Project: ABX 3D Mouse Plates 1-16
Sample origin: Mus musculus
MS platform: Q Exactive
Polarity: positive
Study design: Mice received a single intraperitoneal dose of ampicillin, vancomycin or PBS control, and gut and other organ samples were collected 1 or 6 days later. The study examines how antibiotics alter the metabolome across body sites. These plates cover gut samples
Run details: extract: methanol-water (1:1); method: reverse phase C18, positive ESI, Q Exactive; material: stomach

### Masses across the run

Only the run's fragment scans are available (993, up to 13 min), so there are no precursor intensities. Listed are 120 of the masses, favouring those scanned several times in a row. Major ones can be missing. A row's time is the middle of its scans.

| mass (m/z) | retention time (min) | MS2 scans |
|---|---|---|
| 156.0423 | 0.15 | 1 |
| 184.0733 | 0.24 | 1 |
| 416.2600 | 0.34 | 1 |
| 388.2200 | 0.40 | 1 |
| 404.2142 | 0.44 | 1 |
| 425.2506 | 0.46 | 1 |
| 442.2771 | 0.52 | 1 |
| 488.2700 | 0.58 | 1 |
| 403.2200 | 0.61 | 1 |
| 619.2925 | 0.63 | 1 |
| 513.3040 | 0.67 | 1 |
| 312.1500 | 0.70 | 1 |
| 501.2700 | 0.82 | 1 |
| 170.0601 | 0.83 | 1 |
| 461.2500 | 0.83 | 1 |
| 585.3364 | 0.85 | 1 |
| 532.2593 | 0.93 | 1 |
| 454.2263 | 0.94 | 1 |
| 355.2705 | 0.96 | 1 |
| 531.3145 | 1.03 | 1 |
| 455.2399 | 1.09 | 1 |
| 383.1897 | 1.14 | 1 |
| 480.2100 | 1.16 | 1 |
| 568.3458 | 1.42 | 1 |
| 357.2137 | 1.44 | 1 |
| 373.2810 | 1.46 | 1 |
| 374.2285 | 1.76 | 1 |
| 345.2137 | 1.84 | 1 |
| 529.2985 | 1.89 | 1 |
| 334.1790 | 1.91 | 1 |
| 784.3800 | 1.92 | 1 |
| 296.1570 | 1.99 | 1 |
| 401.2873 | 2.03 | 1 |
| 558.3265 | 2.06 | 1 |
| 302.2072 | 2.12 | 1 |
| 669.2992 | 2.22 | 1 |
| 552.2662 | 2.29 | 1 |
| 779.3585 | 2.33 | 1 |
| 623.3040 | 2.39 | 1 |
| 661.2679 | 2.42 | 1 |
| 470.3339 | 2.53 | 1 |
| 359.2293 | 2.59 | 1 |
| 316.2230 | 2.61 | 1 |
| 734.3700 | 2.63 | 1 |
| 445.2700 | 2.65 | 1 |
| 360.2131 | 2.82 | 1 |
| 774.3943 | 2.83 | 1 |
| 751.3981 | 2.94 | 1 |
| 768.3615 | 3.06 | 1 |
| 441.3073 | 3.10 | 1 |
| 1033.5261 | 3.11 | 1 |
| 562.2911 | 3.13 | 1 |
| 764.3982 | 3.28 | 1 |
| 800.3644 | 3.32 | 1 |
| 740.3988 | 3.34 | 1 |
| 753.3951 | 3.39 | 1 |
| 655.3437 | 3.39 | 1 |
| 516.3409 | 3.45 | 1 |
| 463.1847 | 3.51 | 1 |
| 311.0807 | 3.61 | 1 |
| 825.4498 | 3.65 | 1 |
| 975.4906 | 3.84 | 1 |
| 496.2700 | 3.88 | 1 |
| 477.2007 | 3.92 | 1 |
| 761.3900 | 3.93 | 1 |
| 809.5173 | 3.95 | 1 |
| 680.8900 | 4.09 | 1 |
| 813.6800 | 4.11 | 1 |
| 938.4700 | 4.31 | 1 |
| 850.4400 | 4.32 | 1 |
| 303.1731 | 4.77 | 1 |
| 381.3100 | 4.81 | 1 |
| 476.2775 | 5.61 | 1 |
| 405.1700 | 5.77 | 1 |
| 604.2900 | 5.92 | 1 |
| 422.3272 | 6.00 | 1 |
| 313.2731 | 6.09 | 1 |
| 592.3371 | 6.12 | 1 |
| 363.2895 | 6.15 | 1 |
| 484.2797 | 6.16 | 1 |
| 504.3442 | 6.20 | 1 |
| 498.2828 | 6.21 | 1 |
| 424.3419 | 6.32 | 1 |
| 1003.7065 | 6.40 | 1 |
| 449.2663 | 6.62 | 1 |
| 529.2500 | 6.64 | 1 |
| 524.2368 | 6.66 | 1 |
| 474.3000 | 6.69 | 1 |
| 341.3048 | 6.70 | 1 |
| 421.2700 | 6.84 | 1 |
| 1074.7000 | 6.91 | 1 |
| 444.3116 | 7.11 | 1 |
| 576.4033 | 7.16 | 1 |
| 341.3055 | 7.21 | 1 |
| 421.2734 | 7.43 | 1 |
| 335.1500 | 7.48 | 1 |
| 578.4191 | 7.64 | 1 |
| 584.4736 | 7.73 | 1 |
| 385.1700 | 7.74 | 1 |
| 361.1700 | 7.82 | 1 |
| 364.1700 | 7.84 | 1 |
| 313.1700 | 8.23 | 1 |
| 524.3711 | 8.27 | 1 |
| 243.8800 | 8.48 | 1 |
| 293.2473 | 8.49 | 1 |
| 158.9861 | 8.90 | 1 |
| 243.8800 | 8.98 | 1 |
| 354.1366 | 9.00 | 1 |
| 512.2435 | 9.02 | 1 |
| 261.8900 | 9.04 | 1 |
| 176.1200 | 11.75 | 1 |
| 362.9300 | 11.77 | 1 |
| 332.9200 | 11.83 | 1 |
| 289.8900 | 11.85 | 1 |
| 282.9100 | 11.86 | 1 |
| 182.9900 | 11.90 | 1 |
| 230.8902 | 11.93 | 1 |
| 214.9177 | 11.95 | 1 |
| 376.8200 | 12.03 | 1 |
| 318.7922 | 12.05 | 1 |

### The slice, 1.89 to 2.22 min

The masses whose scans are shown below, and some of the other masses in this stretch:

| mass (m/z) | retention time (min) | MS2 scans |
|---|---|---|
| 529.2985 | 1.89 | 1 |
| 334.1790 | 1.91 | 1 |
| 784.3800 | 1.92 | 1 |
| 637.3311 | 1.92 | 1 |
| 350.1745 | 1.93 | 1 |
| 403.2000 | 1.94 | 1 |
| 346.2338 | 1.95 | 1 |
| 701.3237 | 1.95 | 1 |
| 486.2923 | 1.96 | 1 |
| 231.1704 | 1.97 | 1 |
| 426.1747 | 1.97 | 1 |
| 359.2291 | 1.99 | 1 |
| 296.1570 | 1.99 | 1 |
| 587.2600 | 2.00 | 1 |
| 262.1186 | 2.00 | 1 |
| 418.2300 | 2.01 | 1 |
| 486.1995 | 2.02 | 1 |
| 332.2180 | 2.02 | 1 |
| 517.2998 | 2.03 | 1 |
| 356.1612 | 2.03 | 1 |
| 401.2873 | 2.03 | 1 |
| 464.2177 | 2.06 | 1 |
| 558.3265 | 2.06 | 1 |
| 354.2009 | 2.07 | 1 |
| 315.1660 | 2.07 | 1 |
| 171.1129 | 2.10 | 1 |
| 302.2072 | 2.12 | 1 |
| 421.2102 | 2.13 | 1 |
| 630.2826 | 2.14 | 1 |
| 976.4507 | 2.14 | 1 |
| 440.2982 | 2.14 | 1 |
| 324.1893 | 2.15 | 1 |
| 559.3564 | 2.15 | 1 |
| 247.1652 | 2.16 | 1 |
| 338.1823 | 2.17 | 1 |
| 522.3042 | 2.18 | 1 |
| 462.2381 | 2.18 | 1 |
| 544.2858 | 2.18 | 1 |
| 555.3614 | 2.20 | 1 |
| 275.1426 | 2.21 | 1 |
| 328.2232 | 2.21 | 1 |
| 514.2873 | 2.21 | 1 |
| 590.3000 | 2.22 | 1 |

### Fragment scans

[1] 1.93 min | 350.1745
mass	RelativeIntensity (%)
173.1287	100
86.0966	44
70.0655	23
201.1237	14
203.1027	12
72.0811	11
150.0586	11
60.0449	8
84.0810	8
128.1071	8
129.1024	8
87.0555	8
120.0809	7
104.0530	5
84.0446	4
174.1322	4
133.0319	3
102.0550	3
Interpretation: Likely formula C14H27N3O5S ([M+H]+, ion C14H28N3O5S+).
Peak assignments:
- 203.1027: C8H15N2O4+
- 201.1237: C9H17N2O3+
- 173.1287: C8H17N2O2+
- 150.0586: C5H12NO2S+
- 128.1071: C7H14NO+
- 120.0809: C8H10N+
- 104.0530: C4H10NS+
- 87.0555: C3H7N2O+
- 86.0966: C5H12N+
- 84.0810: C5H10N+
- 84.0446: C4H6NO+
- 72.0811: C4H10N+
- 70.0655: C4H8N+
- 60.0449: C2H6NO+

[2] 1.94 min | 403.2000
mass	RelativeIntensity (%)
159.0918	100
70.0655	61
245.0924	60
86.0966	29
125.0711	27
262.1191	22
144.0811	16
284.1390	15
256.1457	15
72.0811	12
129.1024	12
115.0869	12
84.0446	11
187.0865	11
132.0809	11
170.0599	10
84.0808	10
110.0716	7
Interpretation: Tentatively CC(O)C(NC(=O)C(Cc1c[nH]c2ccccc12)NC(=O)C1CCCN1)C(=O)O or a related isomer (C20H26N4O5, [M+H]+).
Peak assignments:
- 284.1390: C16H18N3O2+
- 262.1191: C13H16N3O3+
- 245.0924: C13H13N2O3+
- 187.0865: C11H11N2O+
- 170.0599: C11H8NO+
- 159.0918: C10H11N2+
- 144.0811: C10H10N+
- 132.0809: C9H10N+
- 125.0711: C6H9N2O+
- 115.0869: C5H11N2O+
- 110.0716: C5H8N3+
- 86.0966: C5H12N+
- 84.0808: C5H10N+
- 84.0446: C4H6NO+
- 72.0811: C4H10N+
- 70.0655: C4H8N+

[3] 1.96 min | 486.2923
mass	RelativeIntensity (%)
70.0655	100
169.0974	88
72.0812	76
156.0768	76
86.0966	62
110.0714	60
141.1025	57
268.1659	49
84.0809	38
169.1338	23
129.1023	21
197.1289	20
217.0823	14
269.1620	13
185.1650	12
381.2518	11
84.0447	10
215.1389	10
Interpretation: Ion formula probably C22H40N5O7+.
Peak assignments:
- 269.1620: C12H21N4O3+
- 268.1659: C13H22N3O3+
- 217.0823: C8H13N2O5+
- 215.1389: C10H19N2O3+
- 197.1289: C10H17N2O2+
- 185.1650: C10H21N2O+
- 169.1338: C9H17N2O+
- 169.0974: C8H13N2O2+
- 156.0768: C6H10N3O2+
- 141.1025: C7H13N2O+
- 110.0714: C5H8N3+
- 86.0966: C5H12N+
- 84.0809: C5H10N+
- 84.0447: C4H6NO+
- 72.0812: C4H10N+
- 70.0655: C4H8N+

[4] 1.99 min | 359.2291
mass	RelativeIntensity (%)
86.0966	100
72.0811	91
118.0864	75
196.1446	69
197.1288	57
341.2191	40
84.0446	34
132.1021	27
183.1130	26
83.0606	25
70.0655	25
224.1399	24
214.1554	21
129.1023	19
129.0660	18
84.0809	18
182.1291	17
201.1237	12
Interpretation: Tentatively Gln-Val-Leu, CC(C)CC(NC(=O)C(NC(=O)C(N)CCC(N)=O)C(C)C)C(=O)O or a related isomer (C16H30N4O5, [M+H]+).
Peak assignments:
- 341.2191: C16H29N4O4+
- 224.1399: C11H18N3O2+
- 214.1554: C10H20N3O2+
- 201.1237: C9H17N2O3+
- 197.1288: C10H17N2O2+
- 196.1446: C10H18N3O+
- 183.1130: C9H15N2O2+
- 182.1291: C9H16N3O+
- 132.1021: C6H14NO2+
- 129.0660: C5H9N2O2+
- 118.0864: C5H12NO2+
- 86.0966: C5H12N+
- 84.0809: C5H10N+
- 84.0446: C4H6NO+
- 83.0606: C4H7N2+
- 72.0811: C4H10N+
- 70.0655: C4H8N+
Ranked candidates for C16H30N4O5 [M+H]+:
- Gln-Val-Leu, CC(C)CC(NC(=O)C(NC(=O)C(N)CCC(N)=O)C(C)C)C(=O)O (0.33)
- Gln-Val-Ile, CCC(C)C(NC(=O)C(NC(=O)C(N)CCC(N)=O)C(C)C)C(=O)O (0.12)
- something else (0.55)

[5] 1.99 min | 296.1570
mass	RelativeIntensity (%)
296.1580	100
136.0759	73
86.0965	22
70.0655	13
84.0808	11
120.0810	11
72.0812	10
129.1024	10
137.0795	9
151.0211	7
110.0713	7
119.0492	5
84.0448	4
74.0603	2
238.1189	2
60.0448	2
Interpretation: By mass alone: 110.0713 C5H8N3+, 86.0965 C5H12N+, 84.0808 C5H10N+, 84.0448 C4H6NO+, 72.0812 C4H10N+, 70.0655 C4H8N+. Possible markers: 86.0965 (leucine or isoleucine immonium), 84.0808 (lysine or pipecolate immonium), 70.0655 (proline immonium).

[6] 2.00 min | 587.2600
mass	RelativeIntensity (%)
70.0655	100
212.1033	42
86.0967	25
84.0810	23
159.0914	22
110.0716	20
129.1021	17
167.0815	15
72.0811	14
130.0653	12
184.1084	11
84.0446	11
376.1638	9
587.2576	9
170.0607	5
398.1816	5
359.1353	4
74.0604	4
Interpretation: By mass alone: 167.0815 C8H11N2O2+, 159.0914 C10H11N2+, 130.0653 C9H8N+, 110.0716 C5H8N3+, 86.0967 C5H12N+, 84.0810 C5H10N+, 84.0446 C4H6NO+, 72.0811 C4H10N+, 70.0655 C4H8N+. Possible markers: 159.0914 (tryptophan immonium), 110.0716 (histidine immonium), 86.0967 (leucine or isoleucine immonium).

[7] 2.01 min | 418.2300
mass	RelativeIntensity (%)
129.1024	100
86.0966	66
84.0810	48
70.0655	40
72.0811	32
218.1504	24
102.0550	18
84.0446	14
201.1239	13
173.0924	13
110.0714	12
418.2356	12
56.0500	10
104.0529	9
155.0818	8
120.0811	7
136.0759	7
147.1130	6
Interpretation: Formula candidates: C17H32N5O7+, score 0.30. By mass alone: 173.0924 C7H13N2O3+, 155.0818 C7H11N2O2+, 147.1130 C6H15N2O2+, 136.0759 C8H10NO+, 120.0811 C8H10N+, 110.0714 C5H8N3+, 102.0550 C4H8NO2+, 86.0966 C5H12N+, 84.0810 C5H10N+, 84.0446 C4H6NO+, 72.0811 C4H10N+, 70.0655 C4H8N+, 56.0500 C3H6N+. Possible markers: 86.0966 (leucine or isoleucine immonium), 84.0810 (lysine or pipecolate immonium), 70.0655 (proline immonium).

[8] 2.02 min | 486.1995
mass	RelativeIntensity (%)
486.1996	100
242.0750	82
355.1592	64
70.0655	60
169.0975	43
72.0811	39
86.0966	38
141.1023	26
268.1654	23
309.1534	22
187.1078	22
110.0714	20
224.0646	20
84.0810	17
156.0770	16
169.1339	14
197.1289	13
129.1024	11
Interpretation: Likely formula C18H33N5O7S ([M+Na]+, ion C18H33N5NaO7S+). Another ion of the same compound would help confirm this.
Peak assignments:
- 486.1996: precursor
- 355.1592: C13H24N4NaO6+
- 268.1654: C13H22N3O3+
- 224.0646: C7H11N3NaO4+
- 197.1289: C10H17N2O2+
- 187.1078: C8H15N2O3+
- 169.1339: C9H17N2O+
- 169.0975: C8H13N2O2+
- 156.0770: C6H10N3O2+
- 141.1023: C7H13N2O+
- 110.0714: C5H8N3+
- 86.0966: C5H12N+
- 84.0810: C5H10N+
- 72.0811: C4H10N+
- 70.0655: C4H8N+

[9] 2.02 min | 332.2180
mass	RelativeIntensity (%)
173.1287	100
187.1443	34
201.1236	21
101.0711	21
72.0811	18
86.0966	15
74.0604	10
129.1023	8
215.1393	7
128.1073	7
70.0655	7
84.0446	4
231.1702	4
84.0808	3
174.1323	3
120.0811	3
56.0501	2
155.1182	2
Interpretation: Likely formula C15H29N3O5 ([M+H]+, ion C15H30N3O5+).
Peak assignments:
- 215.1393: C10H19N2O3+
- 201.1236: C9H17N2O3+
- 187.1443: C9H19N2O2+
- 173.1287: C8H17N2O2+
- 128.1073: C7H14NO+
- 101.0711: C4H9N2O+
- 86.0966: C5H12N+
- 74.0604: C3H8NO+
- 72.0811: C4H10N+
- 70.0655: C4H8N+
Ranked candidates for C15H29N3O5 [M+H]+:
- Thr-Val-Leu, CC(C)CC(NC(=O)C(NC(=O)C(N)C(C)O)C(C)C)C(=O)O (0.20)
- Thr-Val-Ile, CCC(C)C(NC(=O)C(NC(=O)C(N)C(C)O)C(C)C)C(=O)O (0.14)
- something else (0.66)

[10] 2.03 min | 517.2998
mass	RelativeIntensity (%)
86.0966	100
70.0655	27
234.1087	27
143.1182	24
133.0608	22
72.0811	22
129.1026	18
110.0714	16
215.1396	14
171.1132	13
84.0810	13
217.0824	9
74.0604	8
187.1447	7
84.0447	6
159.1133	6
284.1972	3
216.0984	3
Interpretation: Ion formula probably C22H41N6O8+.
Peak assignments:
- 234.1087: C8H16N3O5+
- 217.0824: C8H13N2O5+
- 215.1396: C10H19N2O3+
- 187.1447: C9H19N2O2+
- 171.1132: C8H15N2O2+
- 159.1133: C7H15N2O2+
- 143.1182: C7H15N2O+
- 133.0608: C4H9N2O3+
- 110.0714: C5H8N3+
- 86.0966: C5H12N+
- 84.0810: C5H10N+
- 84.0447: C4H6NO+
- 74.0604: C3H8NO+
- 72.0811: C4H10N+
- 70.0655: C4H8N+

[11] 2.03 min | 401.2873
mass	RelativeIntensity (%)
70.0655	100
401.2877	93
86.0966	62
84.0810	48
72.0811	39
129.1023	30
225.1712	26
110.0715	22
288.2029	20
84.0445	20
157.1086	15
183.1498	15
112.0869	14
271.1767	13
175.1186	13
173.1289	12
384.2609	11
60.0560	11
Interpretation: Likely formula C18H36N6O4 ([M+H]+, ion C18H37N6O4+). Class: Polypeptides.
Peak assignments:
- 401.2877: precursor
- 384.2609: C18H34N5O4+
- 288.2029: C12H26N5O3+
- 271.1767: C12H23N4O3+
- 225.1712: C11H21N4O+
- 183.1498: C10H19N2O+
- 175.1186: C6H15N4O2+
- 173.1289: C8H17N2O2+
- 157.1086: C6H13N4O+
- 112.0869: C5H10N3+
- 110.0715: C5H8N3+
- 86.0966: C5H12N+
- 84.0810: C5H10N+
- 84.0445: C4H6NO+
- 72.0811: C4H10N+
- 70.0655: C4H8N+
Ranked candidates for C18H36N6O4 [M+H]+:
- Arg-Ile-Ile, CCC(C)C(NC(=O)C(NC(=O)C(N)CCCN=C(N)N)C(C)CC)C(=O)O (0.08)
- Arg-Ile-Leu, CCC(C)C(NC(=O)C(N)CCCN=C(N)N)C(=O)NC(CC(C)C)C(=O)O (0.04)
- Arg-Leu-Ile, CCC(C)C(NC(=O)C(CC(C)C)NC(=O)C(N)CCCN=C(N)N)C(=O)O (0.04)
- something else (0.84)

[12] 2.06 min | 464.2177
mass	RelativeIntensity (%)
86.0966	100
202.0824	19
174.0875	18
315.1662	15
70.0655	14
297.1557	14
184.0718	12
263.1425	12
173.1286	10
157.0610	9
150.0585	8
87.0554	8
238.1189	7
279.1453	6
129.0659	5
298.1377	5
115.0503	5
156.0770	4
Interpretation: Comes out with scan 8, and the two masses fit one molecule, C18H33N5O7S, as [M+Na]+ there and [M+H]+ here. That would make the ion C18H34N5O7S+.
Peak assignments:
- 315.1662: C13H23N4O5+
- 298.1377: C17H20N3S+
- 297.1557: C13H21N4O4+
- 263.1425: C11H23N2O3S+
- 238.1189: C11H16N3O3+
- 202.0824: C7H12N3O4+
- 184.0718: C7H10N3O3+
- 174.0875: C6H12N3O3+
- 173.1286: C8H17N2O2+
- 157.0610: C6H9N2O3+
- 156.0770: C6H10N3O2+
- 150.0585: C5H12NO2S+
- 129.0659: C5H9N2O2+
- 115.0503: C4H7N2O2+
- 87.0554: C3H7N2O+
- 86.0966: C5H12N+
- 70.0655: C4H8N+
Ranked candidates for C18H33N5O7S [M+H]+:
- CCC(C)C(NC(=O)C(CO)NC(=O)C(N)CC(N)=O)C(=O)NC(CCSC)C(=O)O (in silico) (0.10)
- CSCCC(NC(=O)C(CC(C)C)NC(=O)C(CO)NC(=O)C(N)CC(N)=O)C(=O)O (in silico) (0.06)
- something else (0.84)

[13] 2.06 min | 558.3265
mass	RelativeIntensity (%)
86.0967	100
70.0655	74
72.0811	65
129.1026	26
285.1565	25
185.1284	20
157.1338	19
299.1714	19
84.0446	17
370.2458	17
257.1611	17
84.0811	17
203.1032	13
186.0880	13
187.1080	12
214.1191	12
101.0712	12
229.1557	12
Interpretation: Ion formula probably C24H44N7O8+. The call may need more than this one scan.
Peak assignments:
- 370.2458: C17H32N5O4+
- 285.1565: C12H21N4O4+
- 257.1611: C11H21N4O3+
- 229.1557: C11H21N2O3+
- 214.1191: C9H16N3O3+
- 203.1032: C8H15N2O4+
- 187.1080: C8H15N2O3+
- 186.0880: C7H12N3O3+
- 185.1284: C9H17N2O2+
- 157.1338: C8H17N2O+
- 101.0712: C4H9N2O+
- 86.0967: C5H12N+
- 84.0811: C5H10N+
- 84.0446: C4H6NO+
- 72.0811: C4H10N+
- 70.0655: C4H8N+

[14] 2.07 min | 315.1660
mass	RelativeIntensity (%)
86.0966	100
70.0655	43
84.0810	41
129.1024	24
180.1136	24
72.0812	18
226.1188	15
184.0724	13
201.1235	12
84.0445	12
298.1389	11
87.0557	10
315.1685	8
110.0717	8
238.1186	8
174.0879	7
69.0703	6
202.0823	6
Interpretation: Ion formula C13H23N4O5+; adduct and structure open.
Peak assignments:
- 315.1685: precursor
- 298.1389: C13H20N3O5+
- 238.1186: C11H16N3O3+
- 226.1188: C10H16N3O3+
- 202.0823: C7H12N3O4+
- 201.1235: C9H17N2O3+
- 180.1136: C9H14N3O+
- 174.0879: C6H12N3O3+
- 110.0717: C5H8N3+
- 87.0557: C3H7N2O+
- 86.0966: C5H12N+
- 84.0810: C5H10N+
- 84.0445: C4H6NO+
- 72.0812: C4H10N+
- 70.0655: C4H8N+
- 69.0703: C5H9+

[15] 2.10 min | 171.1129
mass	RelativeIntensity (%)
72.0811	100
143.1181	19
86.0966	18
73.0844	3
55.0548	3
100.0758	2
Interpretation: Ion formula C8H15N2O2+; adduct and structure open. This scan alone may not settle the call.
Peak assignments:
- 143.1181: C7H15N2O+
- 86.0966: C5H12N+
- 72.0811: C4H10N+

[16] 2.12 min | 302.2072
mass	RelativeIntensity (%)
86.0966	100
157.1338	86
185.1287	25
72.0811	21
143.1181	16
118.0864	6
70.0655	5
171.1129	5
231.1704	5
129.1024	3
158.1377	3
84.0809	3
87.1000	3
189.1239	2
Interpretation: Tentatively Ala-Ile-Val, CCC(C)C(NC(=O)C(C)N)C(=O)NC(C(=O)O)C(C)C or a related isomer (C14H27N3O4, [M+H]+).
Peak assignments:
- 231.1704: C11H23N2O3+
- 185.1287: C9H17N2O2+
- 171.1129: C8H15N2O2+
- 157.1338: C8H17N2O+
- 143.1181: C7H15N2O+
- 118.0864: C5H12NO2+
- 86.0966: C5H12N+
- 72.0811: C4H10N+
- 70.0655: C4H8N+

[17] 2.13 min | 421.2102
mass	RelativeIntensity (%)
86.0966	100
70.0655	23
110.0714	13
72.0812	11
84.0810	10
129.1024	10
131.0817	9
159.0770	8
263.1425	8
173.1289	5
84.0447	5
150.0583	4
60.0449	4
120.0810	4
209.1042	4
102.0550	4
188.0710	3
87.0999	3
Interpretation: Ion formula probably C17H33N4O6S+.
Peak assignments:
- 263.1425: C11H23N2O3S+
- 173.1289: C8H17N2O2+
- 159.0770: C6H11N2O3+
- 150.0583: C5H12NO2S+
- 131.0817: C5H11N2O2+
- 110.0714: C5H8N3+
- 86.0966: C5H12N+
- 84.0810: C5H10N+
- 84.0447: C4H6NO+
- 72.0812: C4H10N+
- 70.0655: C4H8N+
- 60.0449: C2H6NO+

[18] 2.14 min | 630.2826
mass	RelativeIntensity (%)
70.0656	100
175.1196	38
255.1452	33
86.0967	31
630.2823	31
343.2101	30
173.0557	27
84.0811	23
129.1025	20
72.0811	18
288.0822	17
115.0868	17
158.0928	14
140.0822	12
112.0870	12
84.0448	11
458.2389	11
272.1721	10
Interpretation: Likely formula C24H39N9O11 ([M+H]+, ion C24H40N9O11+).
Peak assignments:
- 630.2823: precursor
- 343.2101: C14H27N6O4+
- 272.1721: C11H22N5O3+
- 175.1196: C6H15N4O2+
- 173.0557: C6H9N2O4+
- 158.0928: C6H12N3O2+
- 140.0822: C6H10N3O+
- 115.0868: C5H11N2O+
- 112.0870: C5H10N3+
- 86.0967: C5H12N+
- 84.0811: C5H10N+
- 84.0448: C4H6NO+
- 72.0811: C4H10N+
- 70.0656: C4H8N+

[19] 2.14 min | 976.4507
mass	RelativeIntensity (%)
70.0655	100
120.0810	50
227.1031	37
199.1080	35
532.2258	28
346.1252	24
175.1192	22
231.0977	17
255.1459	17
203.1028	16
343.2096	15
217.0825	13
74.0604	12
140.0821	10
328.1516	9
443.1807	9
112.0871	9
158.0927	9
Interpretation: Tentatively CC(N)C(=O)NCC(=O)NC(Cc1ccccc1)C(=O)NC(C)C(=O)NCC(=O)NC(CC(=O)O)C(=O)NC(CC(=O)O)C(=O)NC(C)C(=O)N1CCCC1C(=O)NC(CCCN=C(N)N)C(=O)O or a related isomer (C41H61N13O15, [M+H]+). This scan alone may not settle the call.
Peak assignments:
- 255.1459: C11H19N4O3+
- 231.0977: C9H15N2O5+
- 227.1031: C10H15N2O4+
- 217.0825: C8H13N2O5+
- 203.1028: C8H15N2O4+
- 199.1080: C9H15N2O3+
- 175.1192: C6H15N4O2+
- 158.0927: C6H12N3O2+
- 140.0821: C6H10N3O+
- 120.0810: C8H10N+
- 112.0871: C5H10N3+
- 74.0604: C3H8NO+
- 70.0655: C4H8N+
Ranked candidates for C41H61N13O15 [M+H]+:
- CC(N)C(=O)NCC(=O)NC(Cc1ccccc1)C(=O)NC(C)C(=O)NCC(=O)NC(CC(=O)O)C(=O)NC(CC(=O)O)C(=O)NC(C)C(=O)N1CCCC1C(=O)NC(CCCN=C(N)N)C(=O)O (0.21)
- something else (0.79)

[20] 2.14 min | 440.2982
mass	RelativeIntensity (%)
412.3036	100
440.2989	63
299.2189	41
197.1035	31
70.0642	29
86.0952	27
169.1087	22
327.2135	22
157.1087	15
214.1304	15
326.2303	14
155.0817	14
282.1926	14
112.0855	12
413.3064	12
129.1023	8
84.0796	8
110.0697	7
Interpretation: Ion formula probably C20H38N7O4+. Another ion of the same compound would help confirm this.
Peak assignments:
- 440.2989: precursor
- 412.3036: C19H38N7O3+
- 327.2135: C14H27N6O3+
- 326.2303: C14H28N7O2+
- 299.2189: C13H27N6O2+
- 282.1926: C13H24N5O2+
- 214.1304: C8H16N5O2+
- 197.1035: C8H13N4O2+
- 169.1087: C7H13N4O+
- 157.1087: C6H13N4O+
- 155.0817: C7H11N2O2+
- 70.0642: C4H8N+

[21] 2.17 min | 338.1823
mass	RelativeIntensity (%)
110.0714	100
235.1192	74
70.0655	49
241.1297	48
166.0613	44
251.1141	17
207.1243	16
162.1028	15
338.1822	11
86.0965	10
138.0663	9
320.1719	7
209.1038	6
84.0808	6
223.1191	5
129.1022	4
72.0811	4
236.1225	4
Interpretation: Likely formula C15H23N5O4 ([M+H]+, ion C15H24N5O4+).
Peak assignments:
- 338.1822: precursor
- 320.1719: C15H22N5O3+
- 251.1141: C11H15N4O3+
- 241.1297: C10H17N4O3+
- 235.1192: C11H15N4O2+
- 223.1191: C10H15N4O2+
- 209.1038: C9H13N4O2+
- 207.1243: C10H15N4O+
- 166.0613: C7H8N3O2+
- 162.1028: C9H12N3+
- 138.0663: C6H8N3O+
- 110.0714: C5H8N3+
- 86.0965: C5H12N+
- 84.0808: C5H10N+
- 72.0811: C4H10N+
- 70.0655: C4H8N+
Ranked candidates for C15H23N5O4 [M+H]+:
- COC(=O)C(C)NC(=O)C(Cc1cnc[nH]1)NC(=O)C1CCCN1 (in silico) (0.21)
- something else (0.79)

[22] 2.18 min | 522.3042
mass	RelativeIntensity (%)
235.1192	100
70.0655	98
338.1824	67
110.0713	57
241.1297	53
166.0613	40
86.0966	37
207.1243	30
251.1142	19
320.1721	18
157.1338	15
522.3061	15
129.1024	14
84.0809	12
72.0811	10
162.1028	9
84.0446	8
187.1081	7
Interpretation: Likely formula C24H39N7O6 ([M+H]+, ion C24H40N7O6+). Class: Polypeptides.
Peak assignments:
- 522.3061: precursor
- 338.1824: C15H24N5O4+
- 320.1721: C15H22N5O3+
- 251.1142: C11H15N4O3+
- 241.1297: C10H17N4O3+
- 235.1192: C11H15N4O2+
- 207.1243: C10H15N4O+
- 187.1081: C8H15N2O3+
- 166.0613: C7H8N3O2+
- 162.1028: C9H12N3+
- 157.1338: C8H17N2O+
- 110.0713: C5H8N3+
- 86.0966: C5H12N+
- 84.0809: C5H10N+
- 84.0446: C4H6NO+
- 72.0811: C4H10N+
- 70.0655: C4H8N+

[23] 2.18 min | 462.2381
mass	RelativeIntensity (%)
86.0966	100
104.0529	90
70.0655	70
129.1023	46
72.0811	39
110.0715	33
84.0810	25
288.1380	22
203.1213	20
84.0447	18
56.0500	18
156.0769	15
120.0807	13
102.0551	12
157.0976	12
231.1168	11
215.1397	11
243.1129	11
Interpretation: Ion formula probably C19H36N5O6S+.
Peak assignments:
- 288.1380: C12H22N3O3S+
- 215.1397: C10H19N2O3+
- 203.1213: C9H19N2OS+
- 157.0976: C7H13N2O2+
- 156.0769: C6H10N3O2+
- 120.0807: C8H10N+
- 110.0715: C5H8N3+
- 104.0529: C4H10NS+
- 102.0551: C4H8NO2+
- 86.0966: C5H12N+
- 84.0810: C5H10N+
- 84.0447: C4H6NO+
- 72.0811: C4H10N+
- 70.0655: C4H8N+
- 56.0500: C3H6N+

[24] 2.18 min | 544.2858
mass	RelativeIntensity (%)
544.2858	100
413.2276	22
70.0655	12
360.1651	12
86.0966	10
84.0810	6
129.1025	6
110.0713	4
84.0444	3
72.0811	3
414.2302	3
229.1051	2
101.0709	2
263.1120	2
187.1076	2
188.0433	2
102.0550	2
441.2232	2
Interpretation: Elutes with scan 22, and together they fit one molecule, C24H39N7O6, as [M+H]+ there and [M+Na]+ here. The ion is then C24H39N7NaO6+.
Peak assignments:
- 544.2858: precursor
- 441.2232: C20H30N6NaO4+
- 413.2276: C19H30N6NaO3+
- 360.1651: C15H23N5NaO4+
- 263.1120: C10H16N4NaO3+
- 188.0433: C7H7N3NaO2+
- 187.1076: C8H15N2O3+
- 110.0713: C5H8N3+
- 102.0550: C4H8NO2+
- 101.0709: C4H9N2O+
- 86.0966: C5H12N+
- 84.0810: C5H10N+
- 84.0444: C4H6NO+
- 72.0811: C4H10N+
- 70.0655: C4H8N+

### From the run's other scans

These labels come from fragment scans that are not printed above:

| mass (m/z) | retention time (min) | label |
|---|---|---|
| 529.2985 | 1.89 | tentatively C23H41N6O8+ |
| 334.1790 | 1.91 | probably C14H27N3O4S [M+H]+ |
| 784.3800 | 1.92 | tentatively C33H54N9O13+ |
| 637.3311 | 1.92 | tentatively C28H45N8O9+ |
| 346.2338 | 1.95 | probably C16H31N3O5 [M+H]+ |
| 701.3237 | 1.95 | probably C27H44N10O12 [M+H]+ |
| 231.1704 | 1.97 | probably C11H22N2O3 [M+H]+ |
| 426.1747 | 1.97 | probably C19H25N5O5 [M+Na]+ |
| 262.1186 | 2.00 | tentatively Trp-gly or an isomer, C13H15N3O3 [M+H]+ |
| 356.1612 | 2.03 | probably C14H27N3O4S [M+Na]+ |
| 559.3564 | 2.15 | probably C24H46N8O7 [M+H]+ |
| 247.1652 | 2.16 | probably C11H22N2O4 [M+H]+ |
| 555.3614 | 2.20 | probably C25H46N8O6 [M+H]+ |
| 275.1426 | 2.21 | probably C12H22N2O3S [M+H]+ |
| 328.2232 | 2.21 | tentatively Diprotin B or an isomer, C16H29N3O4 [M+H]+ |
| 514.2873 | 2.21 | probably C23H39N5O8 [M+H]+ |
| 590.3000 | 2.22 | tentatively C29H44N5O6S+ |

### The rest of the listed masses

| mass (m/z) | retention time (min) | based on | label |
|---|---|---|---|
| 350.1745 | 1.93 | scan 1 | probably C14H27N3O5S [M+H]+ |
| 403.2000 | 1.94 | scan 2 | tentatively CC(O)C(NC(=O)C(Cc1c[nH]c2ccccc12)NC(=O)C1CCCN1)C(=O)O or an isomer, C20H26N4O5 [M+H]+ |
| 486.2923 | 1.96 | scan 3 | tentatively C22H40N5O7+ |
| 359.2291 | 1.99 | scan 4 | tentatively Gln-Val-Leu or an isomer, C16H30N4O5 [M+H]+ |
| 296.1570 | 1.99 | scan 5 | unassigned |
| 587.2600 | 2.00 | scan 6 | unassigned |
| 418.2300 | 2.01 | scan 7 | unassigned |
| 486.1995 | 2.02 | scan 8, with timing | probably [M+Na]+ of the molecule that gives 464.2177 (C18H33N5O7S) |
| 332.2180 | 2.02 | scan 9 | probably C15H29N3O5 [M+H]+ |
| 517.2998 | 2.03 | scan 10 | tentatively C22H41N6O8+ |
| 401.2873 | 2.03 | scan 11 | probably C18H36N6O4 [M+H]+ |
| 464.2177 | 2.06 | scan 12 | probably C18H33N5O7S [M+H]+ |
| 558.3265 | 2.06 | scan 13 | tentatively C24H44N7O8+ |
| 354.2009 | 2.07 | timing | probably [M+Na]+ of the molecule that gives 332.2180 (C15H29N3O5) |
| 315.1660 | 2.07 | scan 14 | C13H23N4O5+ |
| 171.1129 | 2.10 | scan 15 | probably C8H15N2O2+ |
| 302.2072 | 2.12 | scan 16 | tentatively Ala-Ile-Val or an isomer, C14H27N3O4 [M+H]+ |
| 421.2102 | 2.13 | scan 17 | tentatively C17H33N4O6S+ |
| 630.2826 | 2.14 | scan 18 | probably C24H39N9O11 [M+H]+ |
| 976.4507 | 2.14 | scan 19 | tentatively CC(N)C(=O)NCC(=O)NC(Cc1ccccc1)C(=O)NC(C)C(=O)NCC(=O)NC(CC(=O)O)C(=O)NC(CC(=O)O)C(=O)NC(C)C(=O)N1CCCC1C(=O)NC(CCCN=C(N)N)C(=O)O or an isomer, C41H61N13O15 [M+H]+ |
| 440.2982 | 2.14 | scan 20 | tentatively C20H38N7O4+ |
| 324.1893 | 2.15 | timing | probably [M+Na]+ of the molecule that gives 302.2072 (tentatively Ala-Ile-Val or an isomer) |
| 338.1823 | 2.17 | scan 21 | probably C15H23N5O4 [M+H]+ |
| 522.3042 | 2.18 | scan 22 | probably C24H39N7O6 [M+H]+ |
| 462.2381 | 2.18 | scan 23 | tentatively C19H36N5O6S+ |
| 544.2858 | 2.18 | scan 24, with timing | probably [M+Na]+ of the molecule that gives 522.3042 (C24H39N7O6) |

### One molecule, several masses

- At 2.02 min, 2 masses probably come from one molecule, C15H29N3O5: 332.2180 [M+H]+ and 354.2009 [M+Na]+.
- At 2.06 min, 2 masses probably come from one molecule, C18H33N5O7S: 464.2177 [M+H]+ and 486.1995 [M+Na]+.
- At 2.12 min, 2 masses probably come from one molecule, tentatively Ala-Ile-Val or an isomer (C14H27N3O4): 302.2072 [M+H]+ and 324.1893 [M+Na]+.
- At 2.18 min, 2 masses probably come from one molecule, C24H39N7O6: 522.3042 [M+H]+ and 544.2858 [M+Na]+.